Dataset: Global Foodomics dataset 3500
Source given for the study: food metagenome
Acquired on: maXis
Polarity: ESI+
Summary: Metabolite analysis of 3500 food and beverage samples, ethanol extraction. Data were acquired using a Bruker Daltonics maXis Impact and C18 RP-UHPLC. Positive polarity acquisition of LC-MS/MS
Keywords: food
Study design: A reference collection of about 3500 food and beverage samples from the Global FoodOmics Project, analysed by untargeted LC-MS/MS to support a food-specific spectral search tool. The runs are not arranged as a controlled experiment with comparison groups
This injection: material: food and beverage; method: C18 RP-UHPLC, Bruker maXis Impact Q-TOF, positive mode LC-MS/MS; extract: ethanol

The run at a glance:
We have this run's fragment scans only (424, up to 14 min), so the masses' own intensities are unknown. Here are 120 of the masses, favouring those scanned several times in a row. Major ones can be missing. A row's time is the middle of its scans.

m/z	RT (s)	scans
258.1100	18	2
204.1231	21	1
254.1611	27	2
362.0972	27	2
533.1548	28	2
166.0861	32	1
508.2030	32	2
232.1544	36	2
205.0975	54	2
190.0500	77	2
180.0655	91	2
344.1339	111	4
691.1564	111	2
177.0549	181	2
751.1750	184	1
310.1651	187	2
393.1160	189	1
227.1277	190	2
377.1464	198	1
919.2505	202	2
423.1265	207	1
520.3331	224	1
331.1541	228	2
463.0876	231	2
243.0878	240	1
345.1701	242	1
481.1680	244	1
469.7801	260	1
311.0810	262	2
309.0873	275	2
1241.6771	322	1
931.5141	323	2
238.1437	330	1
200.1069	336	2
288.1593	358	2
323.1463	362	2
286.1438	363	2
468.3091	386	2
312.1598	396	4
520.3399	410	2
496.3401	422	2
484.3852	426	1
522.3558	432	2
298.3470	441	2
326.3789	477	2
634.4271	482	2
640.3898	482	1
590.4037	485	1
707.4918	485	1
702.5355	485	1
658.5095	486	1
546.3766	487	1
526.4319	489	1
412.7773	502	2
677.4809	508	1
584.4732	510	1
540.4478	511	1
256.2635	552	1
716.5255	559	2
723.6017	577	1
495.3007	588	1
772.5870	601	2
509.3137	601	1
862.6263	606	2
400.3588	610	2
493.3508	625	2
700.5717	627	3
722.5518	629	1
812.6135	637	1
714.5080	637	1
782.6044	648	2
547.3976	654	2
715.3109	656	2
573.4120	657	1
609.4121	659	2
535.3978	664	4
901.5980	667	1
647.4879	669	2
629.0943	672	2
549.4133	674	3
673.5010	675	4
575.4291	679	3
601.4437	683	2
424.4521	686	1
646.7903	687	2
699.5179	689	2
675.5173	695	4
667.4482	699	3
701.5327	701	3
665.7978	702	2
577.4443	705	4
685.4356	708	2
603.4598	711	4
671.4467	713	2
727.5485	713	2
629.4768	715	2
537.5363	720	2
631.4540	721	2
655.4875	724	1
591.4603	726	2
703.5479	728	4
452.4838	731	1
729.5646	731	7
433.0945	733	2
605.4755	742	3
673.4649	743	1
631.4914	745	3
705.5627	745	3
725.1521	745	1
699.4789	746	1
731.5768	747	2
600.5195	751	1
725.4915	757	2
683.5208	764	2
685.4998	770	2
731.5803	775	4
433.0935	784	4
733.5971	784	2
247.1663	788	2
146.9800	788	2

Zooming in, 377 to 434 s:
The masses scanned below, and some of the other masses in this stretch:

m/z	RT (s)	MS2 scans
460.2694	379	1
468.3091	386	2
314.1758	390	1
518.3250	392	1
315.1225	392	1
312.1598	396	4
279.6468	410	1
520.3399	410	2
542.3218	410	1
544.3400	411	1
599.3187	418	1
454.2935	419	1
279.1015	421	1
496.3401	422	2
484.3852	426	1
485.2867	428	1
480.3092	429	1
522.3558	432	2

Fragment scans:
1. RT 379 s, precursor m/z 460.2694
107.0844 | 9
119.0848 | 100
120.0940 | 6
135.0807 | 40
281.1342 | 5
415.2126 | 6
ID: Fragments with one fitting formula: 135.0807 C9H11O+, 119.0848 C9H11+. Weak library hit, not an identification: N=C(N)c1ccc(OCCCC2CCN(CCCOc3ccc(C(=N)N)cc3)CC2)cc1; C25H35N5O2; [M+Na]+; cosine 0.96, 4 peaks.

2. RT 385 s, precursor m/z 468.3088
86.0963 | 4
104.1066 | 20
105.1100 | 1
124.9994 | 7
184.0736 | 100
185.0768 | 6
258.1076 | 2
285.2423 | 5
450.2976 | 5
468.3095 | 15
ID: lysophosphatidylcholine; LPC 14:0; C22H46NO7P; [M+H]+. The spectrum gives chain length, not branching or attachment site.
Annotated peaks: 468.3095 C22H47NO7P+ (precursor) | 450.2976 C22H45NO6P+ (H2O lost) | 285.2423 C17H33O3+ | 184.0736 C5H15NO4P+ | 124.9994 C2H6O4P+ | 104.1066 C5H14NO+ | 86.0963 C5H12N+

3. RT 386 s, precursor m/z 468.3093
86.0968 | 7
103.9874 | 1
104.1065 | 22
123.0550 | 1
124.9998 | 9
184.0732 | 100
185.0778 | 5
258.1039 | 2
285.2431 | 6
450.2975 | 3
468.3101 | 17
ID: LPC 14:0, C22H46NO7P, [M+H]+; lysophosphatidylcholine by its class-specific fragments.
Annotated peaks: 468.3101 C22H47NO7P+ (precursor) | 285.2431 C17H33O3+ | 184.0732 C5H15NO4P+ | 124.9998 C2H6O4P+ | 104.1065 C5H14NO+ | 86.0968 C5H12N+

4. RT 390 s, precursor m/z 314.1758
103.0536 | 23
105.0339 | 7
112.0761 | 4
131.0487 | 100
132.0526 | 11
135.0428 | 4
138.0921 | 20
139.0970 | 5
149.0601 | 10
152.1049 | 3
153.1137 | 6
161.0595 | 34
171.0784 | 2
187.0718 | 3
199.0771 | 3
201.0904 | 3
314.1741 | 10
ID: The ion is C19H24NO3+. Estimated probability 1.00. Likely class: Benzodioxoles.
Annotated peaks: 314.1741 C19H24NO3+ (precursor) | 161.0595 C10H9O2+ | 149.0601 C9H9O2+ | 138.0921 C8H12NO+ | 131.0487 C9H7O+ | 105.0339 C7H5O+ | 103.0536 C8H7+

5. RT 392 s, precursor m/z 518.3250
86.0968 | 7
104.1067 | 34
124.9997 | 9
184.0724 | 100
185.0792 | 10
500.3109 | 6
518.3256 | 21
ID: Lipid: LPC 18:3 (C26H48NO7P, [M+H]+). The chain is known only by its carbons and double bonds.
Annotated peaks: 518.3256 C26H49NO7P+ (precursor) | 500.3109 C26H47NO6P+ (H2O lost) | 184.0724 C5H15NO4P+ | 124.9997 C2H6O4P+ | 104.1067 C5H14NO+ | 86.0968 C5H12N+

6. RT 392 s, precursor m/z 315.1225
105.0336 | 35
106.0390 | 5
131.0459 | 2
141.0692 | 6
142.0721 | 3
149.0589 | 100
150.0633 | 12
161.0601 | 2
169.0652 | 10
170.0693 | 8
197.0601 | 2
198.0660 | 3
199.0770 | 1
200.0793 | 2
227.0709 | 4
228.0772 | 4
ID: [M+H]+ of C18H18O5; probably Diethylene glycol dibenzoate, O=C(OCCOCCOC(=O)c1ccccc1)c1ccccc1 or a near isomer. Estimated probability 0.86.
Ranked candidates for C18H18O5 [M+H]+: Diethylene glycol dibenzoate, O=C(OCCOCCOC(=O)c1ccccc1)c1ccccc1 (0.41) | not listed (0.59)
Annotated peaks: 227.0709 C14H11O3+ (C4H8O2 lost) | 169.0652 C12H9O+ | 149.0589 C9H9O2+ | 141.0692 C11H9+ | 105.0336 C7H5O+

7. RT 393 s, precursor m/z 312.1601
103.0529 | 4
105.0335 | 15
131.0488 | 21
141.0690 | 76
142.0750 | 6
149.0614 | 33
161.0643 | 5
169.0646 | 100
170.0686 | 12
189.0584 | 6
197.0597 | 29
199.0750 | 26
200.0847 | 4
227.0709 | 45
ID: The ion is C19H22NO3+. Estimated probability 1.00. Likely class: Benzodioxoles.
Annotated peaks: 227.0709 C14H11O3+ (C5H11N lost) | 199.0750 C13H11O2+ | 197.0597 C13H9O2+ | 169.0646 C12H9O+ | 141.0690 C11H9+ | 131.0488 C9H7O+ | 105.0335 C7H5O+

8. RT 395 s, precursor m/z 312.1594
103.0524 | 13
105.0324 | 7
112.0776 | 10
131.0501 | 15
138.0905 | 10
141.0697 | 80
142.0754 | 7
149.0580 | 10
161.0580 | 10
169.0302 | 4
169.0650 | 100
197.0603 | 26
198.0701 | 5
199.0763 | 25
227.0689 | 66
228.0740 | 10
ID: The ion is C19H22NO3+. Estimated probability 1.00. Likely class: Benzodioxoles.
Annotated peaks: 227.0689 C14H11O3+ (C5H11N lost) | 197.0603 C13H9O2+ | 169.0650 C12H9O+ | 141.0697 C11H9+ | 138.0905 C8H12NO+

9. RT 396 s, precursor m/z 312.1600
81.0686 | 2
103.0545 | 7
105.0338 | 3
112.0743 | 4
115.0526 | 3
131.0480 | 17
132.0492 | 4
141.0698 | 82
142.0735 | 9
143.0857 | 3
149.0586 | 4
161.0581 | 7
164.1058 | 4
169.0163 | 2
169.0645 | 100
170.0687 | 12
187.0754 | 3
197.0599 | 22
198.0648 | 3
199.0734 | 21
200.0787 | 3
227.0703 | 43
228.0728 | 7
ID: The ion is C19H22NO3+. Estimated probability 1.00. Likely class: Benzodioxoles.
Annotated peaks: 227.0703 C14H11O3+ (C5H11N lost) | 197.0599 C13H9O2+ | 169.0645 C12H9O+ | 141.0698 C11H9+ | 131.0480 C9H7O+ | 103.0545 C8H7+

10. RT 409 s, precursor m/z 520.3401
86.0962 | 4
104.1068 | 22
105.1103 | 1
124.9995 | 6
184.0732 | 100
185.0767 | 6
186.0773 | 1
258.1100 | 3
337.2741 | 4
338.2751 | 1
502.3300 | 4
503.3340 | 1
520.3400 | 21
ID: LPC 18:2, C26H50NO7P, [M+H]+; lysophosphatidylcholine by its class-specific fragments. Double-bond position and branching are not determined.
Annotated peaks: 520.3400 C26H51NO7P+ (precursor) | 502.3300 C26H49NO6P+ (H2O lost) | 184.0732 C5H15NO4P+ | 124.9995 C2H6O4P+ | 104.1068 C5H14NO+

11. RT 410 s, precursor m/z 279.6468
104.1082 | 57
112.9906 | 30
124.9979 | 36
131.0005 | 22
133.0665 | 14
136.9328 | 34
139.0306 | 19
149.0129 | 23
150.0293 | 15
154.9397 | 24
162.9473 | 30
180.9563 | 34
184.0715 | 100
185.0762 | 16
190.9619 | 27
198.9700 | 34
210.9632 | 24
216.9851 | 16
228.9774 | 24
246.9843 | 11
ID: Likely inorganic or metal-containing ion. A better scan would help confirm this. Estimated probability 0.78.

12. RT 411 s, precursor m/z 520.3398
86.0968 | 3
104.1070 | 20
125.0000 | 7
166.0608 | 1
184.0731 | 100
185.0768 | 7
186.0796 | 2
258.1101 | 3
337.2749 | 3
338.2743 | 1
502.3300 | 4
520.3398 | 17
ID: Level 3: LPC 18:2 | C26H50NO7P | [M+H]+. Double-bond position and branching are not determined.
Annotated peaks: 520.3398 C26H51NO7P+ (precursor) | 184.0731 C5H15NO4P+ | 125.0000 C2H6O4P+ | 104.1070 C5H14NO+

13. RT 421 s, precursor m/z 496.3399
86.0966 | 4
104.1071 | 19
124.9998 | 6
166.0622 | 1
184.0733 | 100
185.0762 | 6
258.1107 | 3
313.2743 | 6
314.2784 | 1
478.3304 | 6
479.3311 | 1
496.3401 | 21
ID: Fragments are those of a lysophosphatidylcholine. Mass fits LPC 16:0, C24H50NO7P, as [M+H]+.
Annotated peaks: 496.3401 C24H51NO7P+ (precursor) | 478.3304 C24H49NO6P+ (H2O lost) | 313.2743 C19H37O3+ | 184.0733 C5H15NO4P+ | 124.9998 C2H6O4P+ | 104.1071 C5H14NO+ | 86.0966 C5H12N+

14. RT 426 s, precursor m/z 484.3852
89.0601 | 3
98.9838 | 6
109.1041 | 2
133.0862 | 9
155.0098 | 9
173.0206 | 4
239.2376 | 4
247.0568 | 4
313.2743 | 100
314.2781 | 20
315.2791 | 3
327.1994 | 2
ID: The ion is C24H54NO8+. A better scan would help confirm this. Much of the strong signal is not assigned to this ion.

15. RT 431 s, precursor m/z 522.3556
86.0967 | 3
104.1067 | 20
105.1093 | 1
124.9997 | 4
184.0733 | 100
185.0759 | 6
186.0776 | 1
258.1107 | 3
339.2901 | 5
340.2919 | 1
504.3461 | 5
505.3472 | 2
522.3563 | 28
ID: lysophosphatidylcholine; LPC 18:1; C26H52NO7P; [M+H]+. The chain is known only by its carbons and double bonds.
Annotated peaks: 522.3563 C26H53NO7P+ (precursor) | 504.3461 C26H51NO6P+ (H2O lost) | 339.2901 C21H39O3+ | 184.0733 C5H15NO4P+ | 124.9997 C2H6O4P+ | 104.1067 C5H14NO+

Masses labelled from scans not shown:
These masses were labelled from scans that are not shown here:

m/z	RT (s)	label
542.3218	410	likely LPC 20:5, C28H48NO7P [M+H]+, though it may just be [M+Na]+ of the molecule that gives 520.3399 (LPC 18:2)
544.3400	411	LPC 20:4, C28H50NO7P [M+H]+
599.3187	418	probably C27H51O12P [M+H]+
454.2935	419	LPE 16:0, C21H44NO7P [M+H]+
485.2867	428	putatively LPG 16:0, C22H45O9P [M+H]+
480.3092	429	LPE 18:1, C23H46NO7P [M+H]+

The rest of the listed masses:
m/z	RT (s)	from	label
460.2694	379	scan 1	not assigned
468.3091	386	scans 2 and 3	LPC 14:0, C22H46NO7P [M+H]+
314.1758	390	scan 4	C19H24NO3+
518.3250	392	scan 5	LPC 18:3, C26H48NO7P [M+H]+
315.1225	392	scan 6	likely Diethylene glycol dibenzoate or an isomer, C18H18O5 [M+H]+, usually a lab contaminant
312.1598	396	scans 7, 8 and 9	C19H22NO3+
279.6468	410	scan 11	probably an inorganic or metal-containing ion
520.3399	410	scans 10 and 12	LPC 18:2, C26H50NO7P [M+H]+
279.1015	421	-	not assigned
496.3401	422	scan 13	LPC 16:0, C24H50NO7P [M+H]+
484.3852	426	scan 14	probably C24H54NO8+ (the spectrum may be mixed)
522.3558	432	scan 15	LPC 18:1, C26H52NO7P [M+H]+